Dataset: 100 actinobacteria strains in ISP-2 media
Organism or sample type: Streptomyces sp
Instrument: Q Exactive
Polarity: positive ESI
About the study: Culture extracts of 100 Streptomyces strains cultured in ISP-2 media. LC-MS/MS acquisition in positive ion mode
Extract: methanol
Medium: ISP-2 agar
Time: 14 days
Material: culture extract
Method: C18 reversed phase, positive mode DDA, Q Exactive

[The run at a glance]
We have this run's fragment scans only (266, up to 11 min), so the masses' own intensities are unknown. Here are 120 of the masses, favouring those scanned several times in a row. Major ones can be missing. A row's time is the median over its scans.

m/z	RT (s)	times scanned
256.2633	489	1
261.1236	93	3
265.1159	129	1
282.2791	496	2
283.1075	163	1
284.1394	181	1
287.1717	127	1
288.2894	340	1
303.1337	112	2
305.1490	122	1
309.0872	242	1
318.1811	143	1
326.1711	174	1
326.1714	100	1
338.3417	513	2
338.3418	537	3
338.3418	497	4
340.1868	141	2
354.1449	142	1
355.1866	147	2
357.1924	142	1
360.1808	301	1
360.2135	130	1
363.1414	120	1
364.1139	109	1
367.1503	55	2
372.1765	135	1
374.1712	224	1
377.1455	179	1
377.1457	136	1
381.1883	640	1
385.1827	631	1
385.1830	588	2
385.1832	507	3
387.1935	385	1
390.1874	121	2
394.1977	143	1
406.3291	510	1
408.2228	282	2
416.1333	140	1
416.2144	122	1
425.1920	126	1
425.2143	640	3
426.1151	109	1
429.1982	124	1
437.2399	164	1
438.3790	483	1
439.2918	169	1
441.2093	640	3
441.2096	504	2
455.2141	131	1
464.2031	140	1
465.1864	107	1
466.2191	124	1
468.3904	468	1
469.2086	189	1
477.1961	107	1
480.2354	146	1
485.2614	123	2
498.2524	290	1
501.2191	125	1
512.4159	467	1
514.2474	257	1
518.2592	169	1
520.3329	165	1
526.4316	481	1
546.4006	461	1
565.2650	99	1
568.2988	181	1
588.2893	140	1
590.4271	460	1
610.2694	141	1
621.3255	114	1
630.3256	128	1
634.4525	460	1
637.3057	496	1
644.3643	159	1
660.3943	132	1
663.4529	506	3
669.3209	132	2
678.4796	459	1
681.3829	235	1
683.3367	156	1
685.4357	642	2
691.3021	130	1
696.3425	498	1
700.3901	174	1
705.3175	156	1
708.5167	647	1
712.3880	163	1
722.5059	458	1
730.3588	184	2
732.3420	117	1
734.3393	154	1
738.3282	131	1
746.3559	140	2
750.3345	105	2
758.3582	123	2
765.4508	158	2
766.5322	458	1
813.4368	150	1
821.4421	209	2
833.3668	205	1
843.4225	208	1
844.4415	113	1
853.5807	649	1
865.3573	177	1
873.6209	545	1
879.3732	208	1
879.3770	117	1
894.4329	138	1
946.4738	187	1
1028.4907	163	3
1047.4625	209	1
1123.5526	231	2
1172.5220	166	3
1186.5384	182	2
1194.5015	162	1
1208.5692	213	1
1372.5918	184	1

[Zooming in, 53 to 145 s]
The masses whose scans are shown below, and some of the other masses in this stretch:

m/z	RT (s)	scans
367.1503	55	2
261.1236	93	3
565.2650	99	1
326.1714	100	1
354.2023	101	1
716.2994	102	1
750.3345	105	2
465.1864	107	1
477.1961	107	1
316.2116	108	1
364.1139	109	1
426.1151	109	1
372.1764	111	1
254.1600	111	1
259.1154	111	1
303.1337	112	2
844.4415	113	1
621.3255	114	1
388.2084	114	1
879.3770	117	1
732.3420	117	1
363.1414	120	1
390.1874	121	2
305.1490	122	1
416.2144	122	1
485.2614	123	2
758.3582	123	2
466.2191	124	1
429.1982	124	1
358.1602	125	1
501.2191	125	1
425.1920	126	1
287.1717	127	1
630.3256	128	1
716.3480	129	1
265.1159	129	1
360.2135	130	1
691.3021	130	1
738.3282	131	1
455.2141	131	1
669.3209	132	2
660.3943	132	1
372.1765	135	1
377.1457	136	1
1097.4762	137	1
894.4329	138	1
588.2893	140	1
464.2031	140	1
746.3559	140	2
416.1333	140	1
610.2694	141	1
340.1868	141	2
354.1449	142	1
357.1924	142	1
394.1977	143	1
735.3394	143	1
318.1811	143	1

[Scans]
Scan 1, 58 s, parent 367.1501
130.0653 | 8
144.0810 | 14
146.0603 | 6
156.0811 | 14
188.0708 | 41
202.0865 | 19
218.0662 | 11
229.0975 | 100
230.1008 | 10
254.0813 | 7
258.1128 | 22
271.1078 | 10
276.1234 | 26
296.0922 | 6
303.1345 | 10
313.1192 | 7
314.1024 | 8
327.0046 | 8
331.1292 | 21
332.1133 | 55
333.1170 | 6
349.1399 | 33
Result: Likely 1-beta-D-Glucopyranosyl-L-tryptophan, NC(Cc1cn(C2OC(CO)C(O)C(O)C2O)c2ccccc12)C(=O)O or a close isomer (C17H22N2O7, [M+H]+). (p = 0.84).
Peaks:
m/z 130.0653 C9H8N+
m/z 144.0810 C10H10N+
m/z 146.0603 C9H8NO+
m/z 156.0811 C11H10N+
m/z 188.0708 C11H10NO2+ loss of C6H13NO5
m/z 202.0865 C12H12NO2+ loss of C5H11NO5
m/z 218.0662 C8H12NO6+ loss of C9H11NO
m/z 229.0975 C13H13N2O2+ loss of C4H10O5
m/z 254.0813 C15H12NO3+
m/z 258.1128 C15H16NO3+ loss of C2H7NO4
m/z 271.1078 C15H15N2O3+
m/z 276.1234 C15H18NO4+ loss of C2H5NO3
m/z 296.0922 C17H14NO4+
m/z 303.1345 C16H19N2O4+ loss of CH2O2 + H2O
m/z 313.1192 C17H17N2O4+ loss of 3 H2O
m/z 314.1024 C17H16NO5+ loss of 2 H2O + NH3
m/z 331.1292 C17H19N2O5+ loss of 2 H2O
m/z 332.1133 C17H18NO6+ loss of H2O + NH3
m/z 349.1399 C17H21N2O6+ loss of H2O

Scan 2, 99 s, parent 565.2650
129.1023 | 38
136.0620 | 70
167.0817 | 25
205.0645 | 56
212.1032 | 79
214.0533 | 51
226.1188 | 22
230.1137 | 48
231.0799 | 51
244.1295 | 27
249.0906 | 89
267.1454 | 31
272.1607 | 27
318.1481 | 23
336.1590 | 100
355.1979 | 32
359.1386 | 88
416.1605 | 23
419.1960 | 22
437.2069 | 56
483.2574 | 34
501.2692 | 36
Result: By mass alone: 167.0817 C8H11N2O2+, 129.1023 C6H13N2O+. No formula scored well. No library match.

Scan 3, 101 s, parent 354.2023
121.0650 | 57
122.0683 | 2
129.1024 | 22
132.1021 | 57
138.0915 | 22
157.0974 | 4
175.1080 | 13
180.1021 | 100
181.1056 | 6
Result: Ion formula probably C17H28N3O5+. This ion alone may not settle the call. (p = 0.77).
Peaks:
m/z 121.0650 C8H9O+
m/z 129.1024 C6H13N2O+
m/z 132.1021 C6H14NO2+
m/z 138.0915 C8H12NO+
m/z 157.0974 C7H13N2O2+ loss of C10H15NO3
m/z 175.1080 C7H15N2O3+ loss of C10H13NO2
m/z 180.1021 C10H14NO2+ loss of C7H14N2O3

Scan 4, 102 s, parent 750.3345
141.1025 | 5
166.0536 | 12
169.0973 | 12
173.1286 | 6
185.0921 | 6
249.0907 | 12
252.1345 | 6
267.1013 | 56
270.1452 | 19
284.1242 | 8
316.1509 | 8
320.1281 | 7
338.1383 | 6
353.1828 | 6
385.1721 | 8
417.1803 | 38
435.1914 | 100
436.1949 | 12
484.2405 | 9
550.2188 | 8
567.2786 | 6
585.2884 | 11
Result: By mass alone: 169.0973 C8H13N2O2+, 141.1025 C7H13N2O+. No formula scored well. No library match.

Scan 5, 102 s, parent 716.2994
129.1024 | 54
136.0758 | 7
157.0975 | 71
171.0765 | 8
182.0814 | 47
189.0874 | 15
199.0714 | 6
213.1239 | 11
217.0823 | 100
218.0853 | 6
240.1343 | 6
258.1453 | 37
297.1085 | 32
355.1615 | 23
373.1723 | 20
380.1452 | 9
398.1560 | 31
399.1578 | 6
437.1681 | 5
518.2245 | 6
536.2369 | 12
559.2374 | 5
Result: Neutral losses: C6H12O6 to 536.2369. By mass alone: 171.0765 C7H11N2O3+, 136.0758 C8H10NO+, 129.1024 C6H13N2O+. No formula scored well. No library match.

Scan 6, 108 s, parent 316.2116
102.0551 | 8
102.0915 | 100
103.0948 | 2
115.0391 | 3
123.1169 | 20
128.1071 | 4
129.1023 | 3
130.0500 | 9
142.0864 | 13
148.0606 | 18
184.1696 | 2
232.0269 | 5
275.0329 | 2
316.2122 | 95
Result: Ion formula probably C16H30NO5+. (p = 0.84).
Ranked candidates for C16H29NO5 [M+H]+:
0.12 CC1(C)CC(OC(=O)CCCC(=O)O)CC(C)(C)N1CCO (in silico)
0.88 none of these
Peaks:
m/z 102.0551 C4H8NO2+
m/z 102.0915 C5H12NO+
m/z 123.1169 C9H15+ loss of C7H15NO5
m/z 130.0500 C5H8NO3+ loss of C11H22O2
m/z 142.0864 C7H12NO2+ loss of C9H18O3
m/z 148.0606 C5H10NO4+ loss of C11H20O
m/z 316.2122 precursor

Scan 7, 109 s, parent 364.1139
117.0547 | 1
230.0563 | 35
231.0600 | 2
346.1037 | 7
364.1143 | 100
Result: Likely 7,8-Didemethyl-8-hydroxy-5-deazariboflavin, O=c1nc2n(CC(O)C(O)C(O)CO)c3cc(O)ccc3cc-2c(=O)[nH]1 (C16H17N3O7, [M+H]+). (p = 0.81).
Ranked candidates for C16H17N3O7 [M+H]+:
0.81 7,8-Didemethyl-8-hydroxy-5-deazariboflavin, O=c1nc2n(CC(O)C(O)C(O)CO)c3cc(O)ccc3cc-2c(=O)[nH]1
0.19 none of these
Peaks:
m/z 230.0563 C11H8N3O3+ from *n1c2nc(=O)[nH]c(=O)c-2cc2ccc(O)cc21
m/z 346.1037 C16H16N3O6+ loss of H2O
m/z 364.1143 precursor

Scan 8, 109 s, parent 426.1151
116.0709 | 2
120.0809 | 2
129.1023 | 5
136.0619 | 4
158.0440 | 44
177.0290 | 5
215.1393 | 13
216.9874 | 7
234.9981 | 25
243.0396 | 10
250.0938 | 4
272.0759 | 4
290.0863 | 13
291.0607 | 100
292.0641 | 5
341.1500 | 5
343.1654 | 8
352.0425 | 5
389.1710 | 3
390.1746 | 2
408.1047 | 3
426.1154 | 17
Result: Likely formula C14H22N5O7P ([M+Na]+, ion C14H22N5NaO7P+). (p = 0.98). Likely class: Purine nucleotides.
Peaks:
m/z 129.1023 C6H13N2O+
m/z 136.0619 C5H6N5+
m/z 352.0425 C10H12N5NaO6P+ loss of C4H10O
m/z 426.1154 precursor

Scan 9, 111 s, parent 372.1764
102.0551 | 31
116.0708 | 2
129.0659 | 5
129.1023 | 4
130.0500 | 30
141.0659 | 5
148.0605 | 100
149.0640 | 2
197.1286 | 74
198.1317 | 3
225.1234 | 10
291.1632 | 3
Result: Likely formula C16H25N3O7 ([M+H]+, ion C16H26N3O7+). (p = 0.90). Likely class: Polypeptides.
Ranked candidates for C16H25N3O7 [M+H]+:
0.11 CC(C)CC(NC(=O)C1CCC(=O)N1)C(=O)NC(CCC(=O)O)C(=O)O (in silico)
0.03 CCC(C)C(NC(=O)C1CCC(=O)N1)C(=O)NC(CCC(=O)O)C(=O)O (in silico)
0.86 none of these
Peaks:
m/z 102.0551 C4H8NO2+
m/z 129.0659 C5H9N2O2+
m/z 130.0500 C5H8NO3+
m/z 141.0659 C6H9N2O2+
m/z 148.0605 C5H10NO4+
m/z 197.1286 C10H17N2O2+ loss of C6H9NO5
m/z 225.1234 C11H17N2O3+ loss of C5H9NO4

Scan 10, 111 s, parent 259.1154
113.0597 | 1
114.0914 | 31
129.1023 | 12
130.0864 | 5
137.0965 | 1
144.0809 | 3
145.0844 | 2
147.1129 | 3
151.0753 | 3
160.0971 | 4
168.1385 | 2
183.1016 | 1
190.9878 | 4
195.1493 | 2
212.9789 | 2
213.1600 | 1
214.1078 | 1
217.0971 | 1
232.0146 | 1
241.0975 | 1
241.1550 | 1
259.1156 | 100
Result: By mass alone: 147.1129 C6H15N2O2+, 130.0864 C6H12NO2+, 129.1023 C6H13N2O+, 114.0914 C6H12NO+. No formula scored well. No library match.

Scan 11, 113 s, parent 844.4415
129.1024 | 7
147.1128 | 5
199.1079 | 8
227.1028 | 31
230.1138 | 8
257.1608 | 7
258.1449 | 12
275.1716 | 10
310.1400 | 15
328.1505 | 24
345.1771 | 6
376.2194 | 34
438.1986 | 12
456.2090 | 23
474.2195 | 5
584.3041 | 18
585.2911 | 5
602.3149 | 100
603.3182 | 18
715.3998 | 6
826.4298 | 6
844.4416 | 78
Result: Ion formula probably C36H62N9O14+. (p = 0.68).
Peaks:
m/z 129.1024 C6H13N2O+
m/z 147.1128 C6H15N2O2+
m/z 199.1079 C9H15N2O3+
m/z 257.1608 C11H21N4O3+
m/z 715.3998 C31H55N8O11+ loss of C5H7NO3
m/z 826.4298 C36H60N9O13+ loss of H2O
m/z 844.4416 precursor

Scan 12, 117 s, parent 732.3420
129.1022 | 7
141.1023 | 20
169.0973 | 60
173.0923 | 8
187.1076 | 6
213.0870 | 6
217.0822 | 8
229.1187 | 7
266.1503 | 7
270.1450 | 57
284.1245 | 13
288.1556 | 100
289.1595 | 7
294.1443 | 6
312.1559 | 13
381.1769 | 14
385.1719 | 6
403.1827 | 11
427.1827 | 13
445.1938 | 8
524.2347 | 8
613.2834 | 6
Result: By mass alone: 169.0973 C8H13N2O2+, 141.1023 C7H13N2O+. No formula scored well. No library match.

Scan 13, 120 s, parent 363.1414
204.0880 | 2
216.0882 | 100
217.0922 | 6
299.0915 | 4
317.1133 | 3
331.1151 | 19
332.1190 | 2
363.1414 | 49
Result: Neutral losses: CH4O to 331.1151. No formula scored well. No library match.

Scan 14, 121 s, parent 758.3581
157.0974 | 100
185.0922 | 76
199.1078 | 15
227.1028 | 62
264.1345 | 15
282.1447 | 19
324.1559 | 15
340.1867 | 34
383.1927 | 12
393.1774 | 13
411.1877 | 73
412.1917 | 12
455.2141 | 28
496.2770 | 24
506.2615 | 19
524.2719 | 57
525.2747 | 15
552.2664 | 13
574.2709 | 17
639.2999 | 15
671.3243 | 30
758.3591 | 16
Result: Ion formula probably C32H52N7O14+. (p = 0.68).
Peaks:
m/z 157.0974 C7H13N2O2+
m/z 185.0922 C8H13N2O3+
m/z 199.1078 C9H15N2O3+
m/z 264.1345 C13H18N3O3+
m/z 639.2999 C28H43N6O11+ loss of C4H9NO3
m/z 671.3243 C29H47N6O12+ loss of C3H5NO2
m/z 758.3591 precursor

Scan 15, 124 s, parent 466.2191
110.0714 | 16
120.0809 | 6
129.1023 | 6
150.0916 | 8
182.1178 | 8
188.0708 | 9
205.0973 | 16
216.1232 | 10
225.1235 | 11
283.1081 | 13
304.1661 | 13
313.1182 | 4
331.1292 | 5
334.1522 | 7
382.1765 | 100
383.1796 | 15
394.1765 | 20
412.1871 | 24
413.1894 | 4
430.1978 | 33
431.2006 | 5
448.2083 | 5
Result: Likely formula C22H31N3O8 ([M+H]+, ion C22H32N3O8+). (p = 0.80).
Peaks:
m/z 110.0714 C5H8N3+
m/z 120.0809 C8H10N+
m/z 129.1023 C6H13N2O+
m/z 150.0916 C9H12NO+
m/z 182.1178 C10H16NO2+
m/z 188.0708 C11H10NO2+
m/z 205.0973 C11H13N2O2+
m/z 216.1232 C10H18NO4+
m/z 225.1235 C11H17N2O3+
m/z 304.1661 C16H22N3O3+ loss of C6H10O5
m/z 331.1292 C17H19N2O5+ loss of C5H13NO3
m/z 382.1765 C21H24N3O4+
m/z 394.1765 C22H24N3O4+
m/z 412.1871 C22H26N3O5+ loss of 3 H2O
m/z 430.1978 C22H28N3O6+ loss of 2 H2O
m/z 448.2083 C22H30N3O7+ loss of H2O

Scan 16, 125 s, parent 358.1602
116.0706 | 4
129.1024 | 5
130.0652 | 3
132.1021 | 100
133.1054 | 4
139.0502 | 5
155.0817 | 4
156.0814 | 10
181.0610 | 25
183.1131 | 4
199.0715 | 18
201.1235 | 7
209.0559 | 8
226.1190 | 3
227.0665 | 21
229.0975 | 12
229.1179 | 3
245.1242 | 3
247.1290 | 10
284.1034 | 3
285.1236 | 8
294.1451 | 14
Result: Likely formula C15H23N3O7 ([M+H]+, ion C15H24N3O7+). (p = 0.86).
Peaks:
m/z 116.0706 C5H10NO2+
m/z 129.1024 C6H13N2O+
m/z 132.1021 C6H14NO2+
m/z 139.0502 C6H7N2O2+
m/z 155.0817 C7H11N2O2+
m/z 156.0814 C11H10N+
m/z 181.0610 C8H9N2O3+ loss of C7H15NO4
m/z 183.1131 C9H15N2O2+ loss of C6H9NO5
m/z 199.0715 C8H11N2O4+ loss of C7H13NO3
m/z 201.1235 C9H17N2O3+ loss of C6H7NO4
m/z 209.0559 C9H9N2O4+ loss of C6H15NO3
m/z 227.0665 C9H11N2O5+ loss of C6H13NO2
m/z 229.0975 C13H13N2O2+
m/z 247.1290 C10H19N2O5+ loss of C5H5NO2
m/z 294.1451 C14H20N3O4+ loss of CH2O2 + H2O

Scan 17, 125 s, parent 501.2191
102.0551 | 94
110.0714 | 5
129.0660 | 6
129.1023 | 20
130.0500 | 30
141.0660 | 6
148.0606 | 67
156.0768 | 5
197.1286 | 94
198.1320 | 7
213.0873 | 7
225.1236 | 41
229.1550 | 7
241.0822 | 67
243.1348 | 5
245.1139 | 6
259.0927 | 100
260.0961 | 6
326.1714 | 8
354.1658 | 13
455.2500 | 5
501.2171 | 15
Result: Likely formula C21H32N4O10 ([M+H]+, ion C21H33N4O10+). (p = 0.87). Likely class: Polypeptides.
Ranked candidates for C21H32N4O10 [M+H]+:
0.08 CC(C)CC(NC(=O)C1CCC(=O)N1)C(=O)NC(CCC(=O)O)C(=O)NC(CCC(=O)O)C(=O)O (in silico)
0.07 CCC(C)C(NC(=O)C1CCC(=O)N1)C(=O)NC(CCC(=O)O)C(=O)NC(CCC(=O)O)C(=O)O (in silico)
0.85 none of these
Peaks:
m/z 102.0551 C4H8NO2+
m/z 110.0714 C5H8N3+
m/z 129.0660 C5H9N2O2+
m/z 129.1023 C6H13N2O+
m/z 130.0500 C5H8NO3+
m/z 141.0660 C6H9N2O2+
m/z 148.0606 C5H10NO4+
m/z 156.0768 C6H10N3O2+
m/z 197.1286 C10H17N2O2+
m/z 213.0873 C9H13N2O4+
m/z 225.1236 C11H17N2O3+
m/z 229.1550 C11H21N2O3+
m/z 241.0822 C10H13N2O5+
m/z 243.1348 C11H19N2O4+
m/z 245.1139 C10H17N2O5+
m/z 259.0927 C10H15N2O6+
m/z 326.1714 C15H24N3O5+ loss of C6H9NO5
m/z 354.1658 C16H24N3O6+ loss of C5H9NO4
m/z 501.2171 precursor

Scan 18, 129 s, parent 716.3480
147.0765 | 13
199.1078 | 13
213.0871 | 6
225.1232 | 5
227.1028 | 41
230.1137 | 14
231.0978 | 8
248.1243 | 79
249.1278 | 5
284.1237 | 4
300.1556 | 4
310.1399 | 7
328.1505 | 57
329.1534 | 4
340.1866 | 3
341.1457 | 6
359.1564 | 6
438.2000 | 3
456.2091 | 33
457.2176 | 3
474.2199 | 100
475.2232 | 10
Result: Ion formula probably C30H50N7O13+. (p = 0.68).
Peaks:
m/z 147.0765 C5H11N2O3+
m/z 199.1078 C9H15N2O3+
m/z 213.0871 C9H13N2O4+
m/z 225.1232 C11H17N2O3+
m/z 284.1237 C12H18N3O5+

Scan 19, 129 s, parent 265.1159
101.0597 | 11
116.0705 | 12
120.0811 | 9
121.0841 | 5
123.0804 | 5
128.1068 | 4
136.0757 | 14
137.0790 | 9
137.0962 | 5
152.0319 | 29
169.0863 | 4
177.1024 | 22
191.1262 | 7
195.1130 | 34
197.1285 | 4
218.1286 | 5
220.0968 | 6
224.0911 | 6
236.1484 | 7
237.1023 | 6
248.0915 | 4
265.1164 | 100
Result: Ion formula probably C11H18N2NaO4+. This scan alone may not settle the call. (p = 0.72).
Peaks:
m/z 101.0597 C5H9O2+ loss of C6H9N2NaO2
m/z 116.0705 C5H10NO2+ loss of C6H8NNaO2
m/z 120.0811 C8H10N+ loss of C3H8NNaO4
m/z 123.0804 C8H11O+ loss of C3H7N2NaO3
m/z 128.1068 C7H14NO+ loss of C4H4NNaO3
m/z 136.0757 C8H10NO+ loss of C3H8NNaO3
m/z 137.0962 C9H13O+ loss of C2H5N2NaO3
m/z 152.0319 C5H7NNaO3+ loss of C6H11NO
m/z 169.0863 C9H13O3+ loss of C2H5N2NaO
m/z 177.1024 C10H13N2O+
m/z 195.1130 C10H15N2O2+ loss of CH3NaO2
m/z 197.1285 C10H17N2O2+ loss of CHNaO2
m/z 224.0911 C11H14NO4+
m/z 265.1164 precursor

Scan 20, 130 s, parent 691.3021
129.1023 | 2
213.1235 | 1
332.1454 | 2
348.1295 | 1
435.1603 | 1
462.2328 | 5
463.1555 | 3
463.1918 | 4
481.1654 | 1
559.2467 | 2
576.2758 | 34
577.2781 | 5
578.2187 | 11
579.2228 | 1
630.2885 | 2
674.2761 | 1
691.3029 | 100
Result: Tentative formulas, best first: C41H43N2O8+, score 0.38. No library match.

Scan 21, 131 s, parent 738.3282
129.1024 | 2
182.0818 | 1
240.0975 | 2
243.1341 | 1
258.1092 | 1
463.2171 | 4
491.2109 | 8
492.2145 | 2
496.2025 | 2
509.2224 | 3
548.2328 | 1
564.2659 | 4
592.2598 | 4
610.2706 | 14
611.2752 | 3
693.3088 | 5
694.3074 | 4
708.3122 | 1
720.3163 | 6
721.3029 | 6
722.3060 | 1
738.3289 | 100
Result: Likely formula C30H49N7O13 ([M+Na]+, ion C30H49N7NaO13+). (p = 0.80).
Peaks:
m/z 129.1024 C6H13N2O+
m/z 182.0818 C9H12NO3+
m/z 693.3088 C29H46N6NaO12+ loss of CH3NO
m/z 720.3163 C30H47N7NaO12+ loss of H2O
m/z 721.3029 C30H46N6NaO13+ loss of NH3
m/z 738.3289 precursor

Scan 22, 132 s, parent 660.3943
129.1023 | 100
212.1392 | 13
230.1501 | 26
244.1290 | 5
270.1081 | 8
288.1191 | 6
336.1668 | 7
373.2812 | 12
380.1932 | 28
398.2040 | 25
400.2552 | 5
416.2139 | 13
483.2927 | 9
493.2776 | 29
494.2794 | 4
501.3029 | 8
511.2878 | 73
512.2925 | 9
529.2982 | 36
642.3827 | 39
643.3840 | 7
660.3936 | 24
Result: Neutral losses: H2O to 642.3827. By mass alone: 129.1023 C6H13N2O+. No formula scored well. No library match.

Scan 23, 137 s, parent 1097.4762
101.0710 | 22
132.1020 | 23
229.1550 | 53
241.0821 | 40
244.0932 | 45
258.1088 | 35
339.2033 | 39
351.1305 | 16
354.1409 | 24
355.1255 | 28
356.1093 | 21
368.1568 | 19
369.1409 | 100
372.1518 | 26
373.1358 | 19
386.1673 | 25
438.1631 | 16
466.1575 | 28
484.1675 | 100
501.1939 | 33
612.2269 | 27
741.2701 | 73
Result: By mass alone: 132.1020 C6H14NO2+, 101.0710 C4H9N2O+. No formula scored well. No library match.

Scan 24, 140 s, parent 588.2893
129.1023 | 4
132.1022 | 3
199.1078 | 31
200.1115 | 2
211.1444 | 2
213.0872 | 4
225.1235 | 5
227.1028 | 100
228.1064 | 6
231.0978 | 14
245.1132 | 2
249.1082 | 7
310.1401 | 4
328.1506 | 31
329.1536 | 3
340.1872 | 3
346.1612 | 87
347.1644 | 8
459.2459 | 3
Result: [M+H]+ of C25H41N5O11; a weak lead is CC(C)CC(N)C(=O)N1CCCC1C(=O)NC(CCC(=O)O)C(=O)NC(C(=O)NC(CCC(=O)O)C(=O)O)C(C)O or something close to it. (p = 0.51).
Peaks:
m/z 129.1023 C6H13N2O+
m/z 199.1078 C9H15N2O3+
m/z 225.1235 C11H17N2O3+
m/z 227.1028 C10H15N2O4+
m/z 231.0978 C9H15N2O5+
m/z 249.1082 C9H17N2O6+
m/z 310.1401 C14H20N3O5+
m/z 328.1506 C14H22N3O6+
m/z 346.1612 C14H24N3O7+

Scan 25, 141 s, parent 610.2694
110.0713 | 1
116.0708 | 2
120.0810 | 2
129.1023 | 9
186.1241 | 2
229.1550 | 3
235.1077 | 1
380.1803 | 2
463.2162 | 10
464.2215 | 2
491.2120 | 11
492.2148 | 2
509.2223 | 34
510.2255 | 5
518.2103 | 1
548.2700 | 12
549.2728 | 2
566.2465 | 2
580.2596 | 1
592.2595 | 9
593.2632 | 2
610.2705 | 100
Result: Appears at about the same time as scan 24, and the two masses fit one molecule, C25H41N5O11, as [M+H]+ there and [M+Na]+ here. That would make the ion C25H41N5NaO11+.
Peaks:
m/z 110.0713 C5H8N3+
m/z 116.0708 C5H10NO2+
m/z 120.0810 C8H10N+
m/z 129.1023 C6H13N2O+
m/z 186.1241 C8H16N3O2+
m/z 229.1550 C11H21N2O3+
m/z 235.1077 C12H15N2O3+
m/z 548.2700 C24H39N5NaO8+ loss of CH2O3
m/z 592.2595 C25H39N5NaO10+ loss of H2O
m/z 610.2705 precursor

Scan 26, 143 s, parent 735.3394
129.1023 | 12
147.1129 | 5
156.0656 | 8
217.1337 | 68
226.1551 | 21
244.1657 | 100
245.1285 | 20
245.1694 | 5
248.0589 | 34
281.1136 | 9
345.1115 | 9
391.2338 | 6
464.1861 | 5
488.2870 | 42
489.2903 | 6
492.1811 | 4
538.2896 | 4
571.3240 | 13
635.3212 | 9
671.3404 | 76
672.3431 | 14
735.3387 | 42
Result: By mass alone: 156.0656 C7H10NO3+, 147.1129 C6H15N2O2+, 129.1023 C6H13N2O+. No formula scored well. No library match.

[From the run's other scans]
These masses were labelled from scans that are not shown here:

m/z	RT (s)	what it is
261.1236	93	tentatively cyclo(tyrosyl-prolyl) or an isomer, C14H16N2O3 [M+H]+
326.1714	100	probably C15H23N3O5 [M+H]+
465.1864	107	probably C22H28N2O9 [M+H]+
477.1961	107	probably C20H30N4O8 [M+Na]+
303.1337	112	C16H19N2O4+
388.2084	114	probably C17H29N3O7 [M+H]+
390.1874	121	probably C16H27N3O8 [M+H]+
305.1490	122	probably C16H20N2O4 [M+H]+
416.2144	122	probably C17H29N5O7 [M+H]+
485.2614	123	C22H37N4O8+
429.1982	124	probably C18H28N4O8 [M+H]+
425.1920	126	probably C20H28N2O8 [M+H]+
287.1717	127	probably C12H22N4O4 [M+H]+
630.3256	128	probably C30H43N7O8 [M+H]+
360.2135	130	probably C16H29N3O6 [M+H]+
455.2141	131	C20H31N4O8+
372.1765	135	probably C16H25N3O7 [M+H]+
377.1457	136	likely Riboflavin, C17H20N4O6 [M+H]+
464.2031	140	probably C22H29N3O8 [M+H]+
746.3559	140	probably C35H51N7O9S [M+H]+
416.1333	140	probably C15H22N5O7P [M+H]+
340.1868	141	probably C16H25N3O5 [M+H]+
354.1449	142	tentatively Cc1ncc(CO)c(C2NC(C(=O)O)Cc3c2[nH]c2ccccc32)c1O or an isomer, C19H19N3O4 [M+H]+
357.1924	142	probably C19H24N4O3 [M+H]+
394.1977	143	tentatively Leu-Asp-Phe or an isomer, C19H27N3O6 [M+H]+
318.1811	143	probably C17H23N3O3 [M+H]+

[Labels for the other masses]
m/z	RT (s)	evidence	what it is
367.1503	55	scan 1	likely 1-beta-D-Glucopyranosyl-L-tryptophan or an isomer, C17H22N2O7 [M+H]+
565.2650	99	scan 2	no label
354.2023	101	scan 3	tentatively C17H28N3O5+
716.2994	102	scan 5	no label
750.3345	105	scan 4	no label
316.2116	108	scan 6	tentatively C16H30NO5+
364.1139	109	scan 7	likely 7,8-Didemethyl-8-hydroxy-5-deazariboflavin, C16H17N3O7 [M+H]+
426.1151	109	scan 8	probably C14H22N5O7P [M+Na]+
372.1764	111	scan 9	probably C16H25N3O7 [M+H]+
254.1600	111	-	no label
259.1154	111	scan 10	no label
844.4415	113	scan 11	tentatively C36H62N9O14+
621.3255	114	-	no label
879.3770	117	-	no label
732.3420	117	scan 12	no label
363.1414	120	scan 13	no label
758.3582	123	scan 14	tentatively C32H52N7O14+
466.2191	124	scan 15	probably C22H31N3O8 [M+H]+
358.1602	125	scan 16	probably C15H23N3O7 [M+H]+
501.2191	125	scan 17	probably C21H32N4O10 [M+H]+
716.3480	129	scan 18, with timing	probably [M+H]+ of the molecule that gives 738.3282 (C30H49N7O13)
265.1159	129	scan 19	tentatively C11H18N2NaO4+
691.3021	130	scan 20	no label
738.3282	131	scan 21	probably C30H49N7O13 [M+Na]+
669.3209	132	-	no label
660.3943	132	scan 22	no label
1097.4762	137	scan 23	no label
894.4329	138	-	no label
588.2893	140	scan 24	tentatively CC(C)CC(N)C(=O)N1CCCC1C(=O)NC(CCC(=O)O)C(=O)NC(C(=O)NC(CCC(=O)O)C(=O)O)C(C)O or an isomer, C25H41N5O11 [M+H]+
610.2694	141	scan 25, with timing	probably [M+Na]+ of the molecule that gives 588.2893 (C25H41N5O11)
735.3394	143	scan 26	no label

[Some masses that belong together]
- At 131 s, 2 masses probably come from one molecule, C30H49N7O13: 738.3282 [M+Na]+ and 716.3480 [M+H]+.
- At 140 s, 2 masses probably come from one molecule, tentatively CC(C)CC(N)C(=O)N1CCCC1C(=O)NC(CCC(=O)O)C(=O)NC(C(=O)NC(CCC(=O)O)C(=O)O)C(C)O or an isomer (C25H41N5O11): 588.2893 [M+H]+ and 610.2694 [M+Na]+.